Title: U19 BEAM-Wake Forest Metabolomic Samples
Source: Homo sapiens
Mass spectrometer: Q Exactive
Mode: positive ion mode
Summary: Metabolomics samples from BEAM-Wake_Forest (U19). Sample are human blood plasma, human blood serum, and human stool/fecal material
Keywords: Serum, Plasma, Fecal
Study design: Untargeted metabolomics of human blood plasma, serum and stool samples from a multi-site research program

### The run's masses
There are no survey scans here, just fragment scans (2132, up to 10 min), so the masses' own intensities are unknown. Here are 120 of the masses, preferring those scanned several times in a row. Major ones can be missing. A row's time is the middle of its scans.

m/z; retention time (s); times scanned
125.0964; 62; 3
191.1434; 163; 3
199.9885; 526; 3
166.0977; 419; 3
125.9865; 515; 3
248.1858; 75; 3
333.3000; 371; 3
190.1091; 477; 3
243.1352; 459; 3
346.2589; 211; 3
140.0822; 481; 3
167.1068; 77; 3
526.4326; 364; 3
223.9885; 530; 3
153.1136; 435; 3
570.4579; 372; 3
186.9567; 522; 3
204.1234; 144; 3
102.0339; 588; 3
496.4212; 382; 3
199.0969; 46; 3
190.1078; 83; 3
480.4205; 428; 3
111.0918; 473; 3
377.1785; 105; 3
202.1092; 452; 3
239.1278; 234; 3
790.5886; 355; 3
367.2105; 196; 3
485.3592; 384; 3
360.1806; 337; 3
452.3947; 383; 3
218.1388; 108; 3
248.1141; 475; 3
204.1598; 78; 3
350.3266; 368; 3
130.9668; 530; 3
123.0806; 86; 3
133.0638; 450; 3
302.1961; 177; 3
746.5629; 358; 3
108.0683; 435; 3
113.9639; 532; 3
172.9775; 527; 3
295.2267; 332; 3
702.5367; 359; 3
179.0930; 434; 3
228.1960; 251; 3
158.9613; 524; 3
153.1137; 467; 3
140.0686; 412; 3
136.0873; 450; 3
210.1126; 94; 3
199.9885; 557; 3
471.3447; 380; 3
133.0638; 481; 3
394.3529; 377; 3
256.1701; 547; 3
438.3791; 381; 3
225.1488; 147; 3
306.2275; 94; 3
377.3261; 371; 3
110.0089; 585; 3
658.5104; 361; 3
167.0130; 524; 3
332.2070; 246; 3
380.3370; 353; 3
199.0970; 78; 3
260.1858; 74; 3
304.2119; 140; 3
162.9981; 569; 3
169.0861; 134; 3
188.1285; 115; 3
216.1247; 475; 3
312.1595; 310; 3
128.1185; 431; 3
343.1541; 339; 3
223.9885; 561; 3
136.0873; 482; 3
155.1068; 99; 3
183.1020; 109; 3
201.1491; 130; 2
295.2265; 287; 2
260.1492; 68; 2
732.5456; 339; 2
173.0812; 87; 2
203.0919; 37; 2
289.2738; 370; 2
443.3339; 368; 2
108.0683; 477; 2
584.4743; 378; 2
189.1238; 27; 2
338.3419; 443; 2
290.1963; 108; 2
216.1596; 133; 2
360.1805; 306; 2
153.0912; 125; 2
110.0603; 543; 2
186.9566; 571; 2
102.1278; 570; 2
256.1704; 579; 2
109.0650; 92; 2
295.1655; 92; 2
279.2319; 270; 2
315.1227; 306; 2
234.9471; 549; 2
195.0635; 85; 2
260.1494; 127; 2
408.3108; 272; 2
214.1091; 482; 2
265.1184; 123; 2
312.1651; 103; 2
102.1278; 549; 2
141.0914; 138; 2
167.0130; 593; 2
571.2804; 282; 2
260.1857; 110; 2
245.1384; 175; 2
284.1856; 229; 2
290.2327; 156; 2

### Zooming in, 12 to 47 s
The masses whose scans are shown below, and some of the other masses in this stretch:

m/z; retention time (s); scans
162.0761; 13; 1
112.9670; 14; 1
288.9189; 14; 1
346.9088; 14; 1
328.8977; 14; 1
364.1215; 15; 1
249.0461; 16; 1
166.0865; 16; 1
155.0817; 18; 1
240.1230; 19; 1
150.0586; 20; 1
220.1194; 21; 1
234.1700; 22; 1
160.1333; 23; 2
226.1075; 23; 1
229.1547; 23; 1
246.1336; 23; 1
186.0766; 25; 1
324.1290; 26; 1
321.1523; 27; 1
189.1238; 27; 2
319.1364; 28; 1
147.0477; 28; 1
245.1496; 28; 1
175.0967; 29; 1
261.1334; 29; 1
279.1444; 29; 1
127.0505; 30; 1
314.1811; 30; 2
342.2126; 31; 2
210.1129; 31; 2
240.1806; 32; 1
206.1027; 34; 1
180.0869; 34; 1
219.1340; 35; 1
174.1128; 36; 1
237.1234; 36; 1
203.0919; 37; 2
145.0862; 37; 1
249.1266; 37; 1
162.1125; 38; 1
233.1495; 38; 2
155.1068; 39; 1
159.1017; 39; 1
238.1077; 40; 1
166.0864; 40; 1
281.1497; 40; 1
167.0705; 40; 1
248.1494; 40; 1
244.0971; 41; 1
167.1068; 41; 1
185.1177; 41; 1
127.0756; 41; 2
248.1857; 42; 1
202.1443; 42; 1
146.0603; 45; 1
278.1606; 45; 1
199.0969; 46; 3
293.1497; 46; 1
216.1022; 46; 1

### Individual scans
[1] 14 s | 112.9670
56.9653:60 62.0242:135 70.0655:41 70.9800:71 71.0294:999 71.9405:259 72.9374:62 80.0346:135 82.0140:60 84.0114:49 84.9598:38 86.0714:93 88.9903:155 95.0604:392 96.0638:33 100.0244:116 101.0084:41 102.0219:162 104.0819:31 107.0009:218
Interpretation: No formula scored well. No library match.

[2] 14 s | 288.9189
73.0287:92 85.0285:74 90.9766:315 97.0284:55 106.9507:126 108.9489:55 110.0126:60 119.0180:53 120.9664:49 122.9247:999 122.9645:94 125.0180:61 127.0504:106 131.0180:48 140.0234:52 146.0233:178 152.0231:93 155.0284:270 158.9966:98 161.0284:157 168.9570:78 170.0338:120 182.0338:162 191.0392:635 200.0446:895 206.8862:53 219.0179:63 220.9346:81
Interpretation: Fragments with one fitting formula: 85.0285 C4H5O2+, 73.0287 C3H5O2+. No formula scored well. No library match.

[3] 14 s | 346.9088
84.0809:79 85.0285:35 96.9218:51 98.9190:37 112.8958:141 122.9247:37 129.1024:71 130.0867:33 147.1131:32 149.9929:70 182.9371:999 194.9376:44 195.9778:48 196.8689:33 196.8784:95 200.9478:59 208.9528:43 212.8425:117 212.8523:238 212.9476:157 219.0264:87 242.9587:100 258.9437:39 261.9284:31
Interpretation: Likely inorganic or metal-containing ion. Confidence 0.65.

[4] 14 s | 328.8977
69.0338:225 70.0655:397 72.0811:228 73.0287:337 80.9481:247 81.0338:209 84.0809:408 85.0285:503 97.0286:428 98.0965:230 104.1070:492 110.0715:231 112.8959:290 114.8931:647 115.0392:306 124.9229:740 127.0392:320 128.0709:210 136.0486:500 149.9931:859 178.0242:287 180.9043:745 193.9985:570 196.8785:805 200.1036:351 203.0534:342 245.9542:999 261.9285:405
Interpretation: Fragments with one fitting formula: 128.0709 C6H10NO2+, 127.0392 C6H7O3+, 115.0392 C5H7O3+, 110.0715 C5H8N3+, 104.1070 C5H14NO+, 98.0965 C6H12N+, 97.0286 C5H5O2+, 85.0285 C4H5O2+, 84.0809 C5H10N+, 81.0338 C5H5O+, 73.0287 C3H5O2+, 72.0811 C4H10N+, 70.0655 C4H8N+, 69.0338 C4H5O+. Commonly read as 110.0715 (histidine immonium), 104.1070 (choline), 84.0809 (lysine or pipecolate immonium), though other structures fit. No formula scored well. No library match.

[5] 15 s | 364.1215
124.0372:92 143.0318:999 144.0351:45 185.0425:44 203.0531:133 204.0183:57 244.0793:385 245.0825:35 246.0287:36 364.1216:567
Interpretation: Likely formula C12H23NO10 ([M+Na]+, ion C12H23NNaO10+). Confidence 0.97.
Peak formulas, by exact mass: 364.1216 C12H23NNaO10+ precursor; 244.0793 C8H15NNaO6+; 203.0531 C6H12NaO6+; 185.0425 C6H10NaO5+; 143.0318 C4H8NaO4+; 124.0372 C4H7NNaO2+

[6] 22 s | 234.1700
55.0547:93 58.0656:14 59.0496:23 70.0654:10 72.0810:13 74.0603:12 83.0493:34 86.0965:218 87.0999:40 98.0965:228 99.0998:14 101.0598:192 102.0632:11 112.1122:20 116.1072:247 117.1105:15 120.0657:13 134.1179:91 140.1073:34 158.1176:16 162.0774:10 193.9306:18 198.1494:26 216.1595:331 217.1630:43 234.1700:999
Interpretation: Likely formula C11H23NO4 ([M+H]+, ion C11H24NO4+). Confidence 0.97.
Peak formulas, by exact mass: 234.1700 C11H24NO4+ precursor; 216.1595 C11H22NO3+ (loss of H2O); 198.1494 C11H20NO2+ (loss of 2 H2O); 158.1176 C8H16NO2+ (loss of C3H8O2); 140.1073 C8H14NO+; 134.1179 C6H16NO2+; 116.1072 C6H14NO+; 112.1122 C7H14N+; 101.0598 C5H9O2+; 98.0965 C6H12N+; 86.0965 C5H12N+; 83.0493 C5H7O+; 59.0496 C3H7O+; 58.0656 C3H8N+; 55.0547 C4H7+
Structure candidates for C11H23NO4 [M+H]+, most likely first: 11% CC(O)CN(CCCCC(=O)O)CC(C)O (in silico); 89% none of these

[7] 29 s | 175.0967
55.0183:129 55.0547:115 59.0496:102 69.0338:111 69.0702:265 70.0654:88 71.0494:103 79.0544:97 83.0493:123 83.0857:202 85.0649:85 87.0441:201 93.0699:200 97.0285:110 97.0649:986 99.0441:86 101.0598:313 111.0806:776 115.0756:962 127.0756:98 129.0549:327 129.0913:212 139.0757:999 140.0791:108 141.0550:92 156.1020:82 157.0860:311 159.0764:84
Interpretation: Likely formula C8H14O4 ([M+H]+, ion C8H15O4+). Confidence 0.92.
Peak formulas, by exact mass: 157.0860 C8H13O3+ (loss of H2O); 141.0550 C7H9O3+; 139.0757 C8H11O2+ (loss of 2 H2O); 129.0913 C7H13O2+ (loss of CH2O2); 129.0549 C6H9O3+ (loss of C2H6O); 127.0756 C7H11O2+ (loss of CH4O2); 115.0756 C6H11O2+ (loss of C2H4O2); 111.0806 C7H11O+ (loss of CH2O2 + H2O); 101.0598 C5H9O2+ (loss of C3H6O2); 99.0441 C5H7O2+ (loss of C3H8O2); 97.0649 C6H9O+ (loss of C2H6O3); 97.0285 C5H5O2+; 93.0699 C7H9+; 87.0441 C4H7O2+ (loss of C4H8O2); 85.0649 C5H9O+ (loss of C3H6O3); 83.0857 C6H11+ (loss of C2H4O4); 83.0493 C5H7O+ (loss of C3H8O3); 79.0544 C6H7+; 71.0494 C4H7O+; 69.0702 C5H9+; 69.0338 C4H5O+; 59.0496 C3H7O+; 55.0547 C4H7+; 55.0183 C3H3O+

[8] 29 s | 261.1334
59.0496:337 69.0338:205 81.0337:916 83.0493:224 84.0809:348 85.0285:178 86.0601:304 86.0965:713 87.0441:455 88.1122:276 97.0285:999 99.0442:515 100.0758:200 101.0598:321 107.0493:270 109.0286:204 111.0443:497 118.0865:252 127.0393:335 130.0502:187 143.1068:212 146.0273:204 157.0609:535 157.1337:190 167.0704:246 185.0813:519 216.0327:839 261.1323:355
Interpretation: Fragments with one fitting formula: 157.1337 C8H17N2O+, 143.1068 C8H15O2+, 127.0393 C6H7O3+, 118.0865 C5H12NO2+, 111.0443 C6H7O2+, 101.0598 C5H9O2+, 100.0758 C5H10NO+, 99.0442 C5H7O2+, 97.0285 C5H5O2+, 88.1122 C5H14N+, 87.0441 C4H7O2+, 86.0965 C5H12N+, 86.0601 C4H8NO+, 85.0285 C4H5O2+, 84.0809 C5H10N+, 83.0493 C5H7O+, 81.0337 C5H5O+, 69.0338 C4H5O+, 59.0496 C3H7O+. Commonly read as 86.0965 (leucine or isoleucine immonium), 84.0809 (lysine or pipecolate immonium), though other structures fit. No formula scored well. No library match.

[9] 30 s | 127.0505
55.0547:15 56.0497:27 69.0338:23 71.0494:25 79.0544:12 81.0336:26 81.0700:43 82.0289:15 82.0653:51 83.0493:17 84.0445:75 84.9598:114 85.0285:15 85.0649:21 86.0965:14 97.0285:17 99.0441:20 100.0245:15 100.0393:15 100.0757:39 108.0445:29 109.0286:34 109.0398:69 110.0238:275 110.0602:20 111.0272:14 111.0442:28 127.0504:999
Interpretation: Likely formula C5H6N2O2 ([M+H]+, ion C5H7N2O2+). Confidence 0.93.
Peak formulas, by exact mass: 127.0504 C5H7N2O2+ precursor; 110.0238 C5H4NO2+ (loss of NH3); 109.0398 C5H5N2O+ (loss of H2O); 100.0393 C4H6NO2+ (loss of HCN); 85.0285 C4H5O2+ (loss of CH2N2); 84.0445 C4H6NO+ (loss of HNCO); 82.0289 C4H4NO+ (loss of CH3NO); 71.0494 C4H7O+ (loss of CN2O); 69.0338 C4H5O+ (loss of CH2N2O); 56.0497 C3H6N+ (loss of C2HNO2); 55.0547 C4H7+ (loss of CN2O2)
Structure candidates for C5H6N2O2 [M+H]+, most likely first: 41% Thymine, Cc1cnc(O)nc1O; 6% 6-methyl-1H-pyrimidine-2,4-dione, Cc1cc(=O)[nH]c(=O)[nH]1; 53% none of these

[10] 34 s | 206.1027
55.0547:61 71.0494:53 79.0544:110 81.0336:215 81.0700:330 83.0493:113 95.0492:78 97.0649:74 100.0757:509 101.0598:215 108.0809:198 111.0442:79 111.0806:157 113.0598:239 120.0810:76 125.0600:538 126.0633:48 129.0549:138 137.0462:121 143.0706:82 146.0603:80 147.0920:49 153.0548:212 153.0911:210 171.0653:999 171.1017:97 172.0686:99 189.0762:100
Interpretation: The ion is C8H16NO5+. Confidence 0.98.
Peak formulas, by exact mass: 189.0762 C8H13O5+ (loss of NH3); 171.0653 C8H11O4+ (loss of H2O + NH3); 153.0548 C8H9O3+ (loss of 2 H2O + NH3); 143.0706 C7H11O3+ (loss of CH5NO2); 129.0549 C6H9O3+ (loss of C2H7NO2); 125.0600 C7H9O2+; 113.0598 C6H9O2+ (loss of C2H7NO3); 111.0806 C7H11O+ (loss of CH5NO4); 111.0442 C6H7O2+; 101.0598 C5H9O2+; 97.0649 C6H9O+; 95.0492 C6H7O+; 83.0493 C5H7O+; 81.0700 C6H9+; 81.0336 C5H5O+; 79.0544 C6H7+; 71.0494 C4H7O+; 55.0547 C4H7+

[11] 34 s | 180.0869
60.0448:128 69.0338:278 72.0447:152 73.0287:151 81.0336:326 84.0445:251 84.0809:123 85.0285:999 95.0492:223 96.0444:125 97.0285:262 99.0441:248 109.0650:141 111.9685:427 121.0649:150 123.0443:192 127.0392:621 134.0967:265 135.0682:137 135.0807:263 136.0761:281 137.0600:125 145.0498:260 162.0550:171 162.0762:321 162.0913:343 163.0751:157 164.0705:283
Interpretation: The ion is C6H14NO5+. Confidence 0.91.
Peak formulas, by exact mass: 162.0762 C6H12NO4+ (loss of H2O); 145.0498 C6H9O4+ (loss of H2O + NH3); 127.0392 C6H7O3+ (loss of 2 H2O + NH3); 99.0441 C5H7O2+; 97.0285 C5H5O2+; 96.0444 C5H6NO+; 85.0285 C4H5O2+; 84.0809 C5H10N+ (loss of CH4O5); 84.0445 C4H6NO+; 81.0336 C5H5O+; 73.0287 C3H5O2+; 72.0447 C3H6NO+; 69.0338 C4H5O+; 60.0448 C2H6NO+
Structure candidates for C6H13NO5 [M+H]+, most likely first: 5% Fructosamine, NCC1(O)OCC(O)C(O)C1O; 4% 2-amino-3,4,5,6-tetrahydroxyhexanal, NC(C=O)C(O)C(O)C(O)CO; 3% Glucosamine, NC1C(O)OC(CO)C(O)C1O; 88% none of these

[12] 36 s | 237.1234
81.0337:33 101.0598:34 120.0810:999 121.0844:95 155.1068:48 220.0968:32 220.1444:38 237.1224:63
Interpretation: The ion is C12H17N2O3+. Confidence 1.00. Likely class: Carboxylic acids and derivatives.
Peak formulas, by exact mass: 237.1224 C12H17N2O3+ precursor; 155.1068 C9H15O2+ (loss of C3H2N2O); 120.0810 C8H10N+

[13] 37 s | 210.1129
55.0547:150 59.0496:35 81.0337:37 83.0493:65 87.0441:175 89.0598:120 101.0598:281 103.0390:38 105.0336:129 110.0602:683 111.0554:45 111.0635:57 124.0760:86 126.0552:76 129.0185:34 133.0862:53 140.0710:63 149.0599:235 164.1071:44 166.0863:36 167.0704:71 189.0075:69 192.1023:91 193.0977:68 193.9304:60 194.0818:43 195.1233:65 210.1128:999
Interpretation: The ion is C11H16NO3+. Confidence 0.93.
Peak formulas, by exact mass: 210.1128 C11H16NO3+ precursor; 194.0818 C10H12NO3+ (loss of CH4); 192.1023 C11H14NO2+ (loss of H2O); 167.0704 C9H11O3+ (loss of C2H5N); 166.0863 C9H12NO2+ (loss of C2H4O); 164.1071 C10H14NO+ (loss of CH2O2); 149.0599 C9H9O2+ (loss of C2H7NO); 140.0710 C7H10NO2+ (loss of C4H6O); 126.0552 C6H8NO2+ (loss of C5H8O); 124.0760 C7H10NO+ (loss of C4H6O2); 110.0602 C6H8NO+; 105.0336 C7H5O+; 103.0390 C4H7O3+; 101.0598 C5H9O2+; 87.0441 C4H7O2+; 83.0493 C5H7O+; 81.0337 C5H5O+; 59.0496 C3H7O+; 55.0547 C4H7+

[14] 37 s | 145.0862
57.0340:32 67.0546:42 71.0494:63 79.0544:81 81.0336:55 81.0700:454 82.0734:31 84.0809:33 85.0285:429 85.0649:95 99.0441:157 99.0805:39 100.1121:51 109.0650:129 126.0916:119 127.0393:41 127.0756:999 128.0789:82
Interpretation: Likely formula C7H12O3 ([M+H]+, ion C7H13O3+). Confidence 0.96.
Peak formulas, by exact mass: 127.0756 C7H11O2+ (loss of H2O); 109.0650 C7H9O+ (loss of 2 H2O); 99.0441 C5H7O2+ (loss of C2H6O); 85.0649 C5H9O+ (loss of C2H4O2); 85.0285 C4H5O2+ (loss of C3H8O); 81.0700 C6H9+ (loss of CH2O2 + H2O); 81.0336 C5H5O+; 79.0544 C6H7+; 71.0494 C4H7O+ (loss of C3H6O2); 67.0546 C5H7+ (loss of C2H6O3)
Structure candidates for C7H12O3 [M+H]+, most likely first: 6% 3-(oxolan-2-yl)propanoic acid, O=C(O)CCC1CCCO1; 4% 5-(2-hydroxypropyl)oxolan-2-one, CC(O)CC1CCC(=O)O1; 90% none of these

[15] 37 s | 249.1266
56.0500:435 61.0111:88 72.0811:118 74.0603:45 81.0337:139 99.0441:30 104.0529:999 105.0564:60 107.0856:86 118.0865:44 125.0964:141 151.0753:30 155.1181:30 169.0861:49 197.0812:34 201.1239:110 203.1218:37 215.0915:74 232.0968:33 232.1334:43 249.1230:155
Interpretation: [M+H]+ of C10H20N2O3S. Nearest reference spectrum met-val, CSCCC(N)C(=O)NC(C(=O)O)C(C)C; the fit is partial, so an isomer is as likely. Compound class: Organic acids and derivatives > Carboxylic acids and derivatives.
Peak formulas, by exact mass: 203.1218 C9H19N2OS+ (loss of CH2O2); 201.1239 C9H17N2O3+ (loss of CH4S); 155.1181 C8H15N2O+ (loss of C2H6O2S); 118.0865 C5H12NO2+; 104.0529 C4H10NS+; 74.0603 C3H8NO+; 72.0811 C4H10N+; 61.0111 C2H5S+; 56.0500 C3H6N+

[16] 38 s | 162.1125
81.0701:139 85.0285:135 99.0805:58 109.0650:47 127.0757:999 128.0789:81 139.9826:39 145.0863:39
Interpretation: Appears at about the same time as scan 14, and together they fit one molecule, C7H12O3, as [M+H]+ there and [M+NH4]+ here. So this ion is probably C7H16NO3+.
Peak formulas, by exact mass: 145.0863 C7H13O3+ (loss of NH3); 127.0757 C7H11O2+ (loss of H2O + NH3); 109.0650 C7H9O+ (loss of 2 H2O + NH3); 99.0805 C6H11O+ (loss of CH5NO2); 85.0285 C4H5O2+; 81.0701 C6H9+

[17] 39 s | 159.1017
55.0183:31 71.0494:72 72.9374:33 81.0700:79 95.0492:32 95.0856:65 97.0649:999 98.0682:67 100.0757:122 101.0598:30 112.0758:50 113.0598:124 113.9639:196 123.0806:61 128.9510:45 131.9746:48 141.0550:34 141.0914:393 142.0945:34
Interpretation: Likely formula C8H14O3 ([M+H]+, ion C8H15O3+). Confidence 0.92.
Peak formulas, by exact mass: 141.0914 C8H13O2+ (loss of H2O); 123.0806 C8H11O+ (loss of 2 H2O); 113.0598 C6H9O2+ (loss of C2H6O); 97.0649 C6H9O+ (loss of C2H6O2); 95.0856 C7H11+ (loss of CH2O2 + H2O); 81.0700 C6H9+ (loss of C2H6O3); 71.0494 C4H7O+ (loss of C4H8O2)

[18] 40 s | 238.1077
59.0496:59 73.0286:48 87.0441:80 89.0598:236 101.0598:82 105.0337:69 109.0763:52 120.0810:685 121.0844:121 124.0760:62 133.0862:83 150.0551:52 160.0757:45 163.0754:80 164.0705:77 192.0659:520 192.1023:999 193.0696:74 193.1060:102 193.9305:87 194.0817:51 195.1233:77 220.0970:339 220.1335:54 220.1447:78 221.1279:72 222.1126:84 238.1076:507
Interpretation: Likely formula C12H15NO4 ([M+H]+, ion C12H16NO4+). Confidence 0.92.
Peak formulas, by exact mass: 238.1076 C12H16NO4+ precursor; 220.0970 C12H14NO3+ (loss of H2O); 194.0817 C10H12NO3+ (loss of C2H4O); 192.1023 C11H14NO2+ (loss of CH2O2); 192.0659 C10H10NO3+ (loss of C2H6O); 164.0705 C9H10NO2+ (loss of C3H6O2); 163.0754 C10H11O2+ (loss of C2H5NO2); 160.0757 C10H10NO+ (loss of C2H6O3); 150.0551 C8H8NO2+ (loss of C4H8O2); 133.0862 C6H13O3+; 124.0760 C7H10NO+; 120.0810 C8H10N+; 105.0337 C7H5O+; 101.0598 C5H9O2+; 89.0598 C4H9O2+; 87.0441 C4H7O2+; 73.0286 C3H5O2+; 59.0496 C3H7O+

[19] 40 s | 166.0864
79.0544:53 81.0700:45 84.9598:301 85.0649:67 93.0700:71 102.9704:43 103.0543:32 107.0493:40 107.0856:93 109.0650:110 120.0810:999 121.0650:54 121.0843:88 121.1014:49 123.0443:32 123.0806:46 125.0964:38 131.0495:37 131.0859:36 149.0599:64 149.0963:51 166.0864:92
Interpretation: [M+H]+ of C9H11NO2, probably Phenylalanine, NC(Cc1ccccc1)C(=O)O. Confidence 0.80.
Peak formulas, by exact mass: 166.0864 C9H12NO2+ precursor; 149.0599 C9H9O2+ (loss of NH3); 123.0806 C8H11O+ (loss of HNCO); 121.0650 C8H9O+ (loss of CH3NO); 120.0810 C8H10N+ phenylalanine immonium; 109.0650 C7H9O+ (loss of C2H3NO); 107.0856 C8H11+ (loss of CHNO2); 107.0493 C7H7O+ (loss of C2H5NO); 93.0700 C7H9+ (*Cc1ccccc1); 85.0649 C5H9O+ (loss of C4H3NO); 81.0700 C6H9+ (loss of C3H3NO2); 79.0544 C6H7+ (*c1ccccc1)
Structure candidates for C9H11NO2 [M+H]+, most likely first: 80% Phenylalanine, NC(Cc1ccccc1)C(=O)O; 20% none of these

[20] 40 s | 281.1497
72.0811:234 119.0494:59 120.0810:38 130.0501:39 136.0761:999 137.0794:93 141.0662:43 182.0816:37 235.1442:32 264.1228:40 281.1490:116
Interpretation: Tentatively Val-Tyr, CC(C)C(N)C(=O)NC(Cc1ccc(O)cc1)C(=O)O or a related isomer (C14H20N2O4, [M+H]+). Confidence 0.67. Likely class: Carboxylic acids and derivatives.
Peak formulas, by exact mass: 281.1490 C14H21N2O4+ precursor; 264.1228 C14H18NO4+ (loss of NH3); 141.0662 C6H9N2O2+; 136.0761 C8H10NO+; 119.0494 C8H7O+; 72.0811 C4H10N+
Structure candidates for C14H20N2O4 [M+H]+, most likely first: 22% Val-Tyr, CC(C)C(N)C(=O)NC(Cc1ccc(O)cc1)C(=O)O; 5% Tyrosyl-Valine, CC(C)C(NC(=O)C(N)Cc1ccc(O)cc1)C(=O)O; 73% none of these

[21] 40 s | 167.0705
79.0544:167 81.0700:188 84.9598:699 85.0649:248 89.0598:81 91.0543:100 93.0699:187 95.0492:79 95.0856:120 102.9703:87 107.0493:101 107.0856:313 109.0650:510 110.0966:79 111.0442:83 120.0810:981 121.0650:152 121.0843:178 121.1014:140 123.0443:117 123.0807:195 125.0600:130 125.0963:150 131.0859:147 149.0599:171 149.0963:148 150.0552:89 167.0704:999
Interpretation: Mass differences fit H2O to 149.0599, CO2 to 123.0807, C2H2O3 to 93.0699, C3H2O3 to 81.0700. Fragments with one fitting formula: 125.0600 C7H9O2+, 123.0807 C8H11O+, 123.0443 C7H7O2+, 121.0650 C8H9O+, 111.0442 C6H7O2+, 109.0650 C7H9O+, 107.0856 C8H11+, 107.0493 C7H7O+, 95.0856 C7H11+, 95.0492 C6H7O+, 93.0699 C7H9+, 91.0543 C7H7+, 89.0598 C4H9O2+, 85.0649 C5H9O+, 81.0700 C6H9+, 79.0544 C6H7+. No formula scored well. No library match.

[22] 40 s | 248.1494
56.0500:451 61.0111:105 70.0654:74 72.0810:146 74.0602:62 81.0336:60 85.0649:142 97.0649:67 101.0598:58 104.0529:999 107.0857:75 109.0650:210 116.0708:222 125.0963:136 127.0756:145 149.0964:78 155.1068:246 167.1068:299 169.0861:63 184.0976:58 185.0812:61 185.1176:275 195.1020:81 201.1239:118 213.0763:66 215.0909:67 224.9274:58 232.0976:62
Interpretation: Tentative composition C11H22NO5+. Confidence 0.63.
Peak formulas, by exact mass: 195.1020 C11H15O3+ (loss of 2 H2O + NH3); 185.1176 C10H17O3+ (loss of CH5NO2); 185.0812 C9H13O4+; 184.0976 C9H14NO3+; 169.0861 C9H13O3+; 167.1068 C10H15O2+; 155.1068 C9H15O2+ (loss of C2H7NO3); 149.0964 C10H13O+; 127.0756 C7H11O2+; 125.0963 C8H13O+; 116.0708 C5H10NO2+; 109.0650 C7H9O+; 107.0857 C8H11+; 101.0598 C5H9O2+; 97.0649 C6H9O+; 85.0649 C5H9O+; 81.0336 C5H5O+; 74.0602 C3H8NO+; 72.0810 C4H10N+; 70.0654 C4H8N+; 56.0500 C3H6N+

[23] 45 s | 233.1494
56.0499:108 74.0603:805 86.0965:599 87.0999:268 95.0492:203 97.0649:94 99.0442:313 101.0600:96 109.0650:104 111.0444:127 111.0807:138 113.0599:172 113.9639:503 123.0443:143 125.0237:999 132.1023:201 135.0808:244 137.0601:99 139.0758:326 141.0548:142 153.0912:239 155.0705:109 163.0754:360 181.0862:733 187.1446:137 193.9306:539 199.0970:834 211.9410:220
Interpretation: Likely formula C10H20N2O4 ([M+H]+, ion C10H21N2O4+). Confidence 0.71. Likely class: Carboxylic acids and derivatives. A better scan would help confirm this.
Peak formulas, by exact mass: 187.1446 C9H19N2O2+ (loss of CH2O2); 155.0705 C8H11O3+; 153.0912 C9H13O2+; 141.0548 C7H9O3+; 139.0758 C8H11O2+; 137.0601 C8H9O2+; 135.0808 C9H11O+; 132.1023 C6H14NO2+; 125.0237 C6H5O3+; 123.0443 C7H7O2+; 113.0599 C6H9O2+; 111.0807 C7H11O+; 111.0444 C6H7O2+; 109.0650 C7H9O+; 101.0600 C5H9O2+; 99.0442 C5H7O2+; 97.0649 C6H9O+; 95.0492 C6H7O+; 86.0965 C5H12N+; 74.0603 C3H8NO+; 56.0499 C3H6N+

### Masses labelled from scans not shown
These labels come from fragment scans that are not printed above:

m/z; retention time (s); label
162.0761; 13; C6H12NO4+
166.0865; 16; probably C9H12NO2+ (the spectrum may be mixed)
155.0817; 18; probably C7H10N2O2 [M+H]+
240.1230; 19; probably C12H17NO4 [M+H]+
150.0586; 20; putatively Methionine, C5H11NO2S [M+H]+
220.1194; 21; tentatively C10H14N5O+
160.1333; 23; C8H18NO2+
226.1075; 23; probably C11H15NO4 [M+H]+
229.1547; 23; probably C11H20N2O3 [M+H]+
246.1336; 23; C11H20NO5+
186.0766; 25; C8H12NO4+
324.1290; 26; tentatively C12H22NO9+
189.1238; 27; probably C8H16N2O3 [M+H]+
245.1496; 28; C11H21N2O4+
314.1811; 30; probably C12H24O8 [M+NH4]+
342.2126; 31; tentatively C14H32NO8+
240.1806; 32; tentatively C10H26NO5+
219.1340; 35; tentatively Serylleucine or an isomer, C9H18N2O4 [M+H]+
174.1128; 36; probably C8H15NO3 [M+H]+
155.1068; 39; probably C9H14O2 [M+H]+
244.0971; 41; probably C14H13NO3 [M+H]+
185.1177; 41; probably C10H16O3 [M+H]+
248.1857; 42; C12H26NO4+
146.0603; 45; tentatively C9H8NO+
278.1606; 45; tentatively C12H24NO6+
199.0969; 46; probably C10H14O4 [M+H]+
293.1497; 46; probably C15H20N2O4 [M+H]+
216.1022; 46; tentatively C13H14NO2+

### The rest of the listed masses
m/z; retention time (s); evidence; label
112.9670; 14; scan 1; not assigned
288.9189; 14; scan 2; not assigned
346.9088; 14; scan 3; probably an inorganic or metal-containing ion
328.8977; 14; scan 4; not assigned
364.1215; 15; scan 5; probably C12H23NO10 [M+Na]+
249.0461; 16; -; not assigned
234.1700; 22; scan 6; probably C11H23NO4 [M+H]+
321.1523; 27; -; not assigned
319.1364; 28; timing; probably [M+Na]+ of the molecule that gives 314.1811 (C12H24O8)
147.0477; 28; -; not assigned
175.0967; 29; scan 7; probably C8H14O4 [M+H]+
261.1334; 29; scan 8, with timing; probably [M+H-2H2O]+ of the molecule that gives 314.1811 (C12H24O8)
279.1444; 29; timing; probably [M+H-H2O]+ of the molecule that gives 314.1811 (C12H24O8)
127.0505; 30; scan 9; probably C5H6N2O2 [M+H]+
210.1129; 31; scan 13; C11H16NO3+
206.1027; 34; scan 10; C8H16NO5+
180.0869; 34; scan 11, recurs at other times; C6H14NO5+ (perhaps background, or a peak's tail)
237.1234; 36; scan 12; C12H17N2O3+
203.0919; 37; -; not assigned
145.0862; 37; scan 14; probably C7H12O3 [M+H]+
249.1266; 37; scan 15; tentatively met-val or an isomer, C10H20N2O3S [M+H]+
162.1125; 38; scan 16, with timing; probably [M+NH4]+ of the molecule that gives 145.0862 (C7H12O3)
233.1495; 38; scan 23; probably C10H20N2O4 [M+H]+
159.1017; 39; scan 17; probably C8H14O3 [M+H]+
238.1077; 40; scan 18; probably C12H15NO4 [M+H]+
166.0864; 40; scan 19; likely Phenylalanine, C9H11NO2 [M+H]+
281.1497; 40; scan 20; tentatively Val-Tyr or an isomer, C14H20N2O4 [M+H]+
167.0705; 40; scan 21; not assigned
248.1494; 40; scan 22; tentatively C11H22NO5+
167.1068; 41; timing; probably [M+H-H2O]+ of the molecule that gives 185.1177 (C10H16O3)
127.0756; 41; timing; probably [M+H-H2O]+ of the molecule that gives 145.0862 (C7H12O3)
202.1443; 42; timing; probably [M+NH4]+ of the molecule that gives 185.1177 (C10H16O3)

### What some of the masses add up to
- At 30 s, 4 masses probably come from one molecule, C12H24O8: 314.1811 [M+NH4]+, 319.1364 [M+Na]+, 279.1444 [M+H-H2O]+ and 261.1334 [M+H-2H2O]+.
- At 37 s, 3 masses probably come from one molecule, C7H12O3: 145.0862 [M+H]+, 162.1125 [M+NH4]+ and 127.0756 [M+H-H2O]+.
- At 41 s, 3 masses probably come from one molecule, C10H16O3: 185.1177 [M+H]+, 202.1443 [M+NH4]+ and 167.1068 [M+H-H2O]+.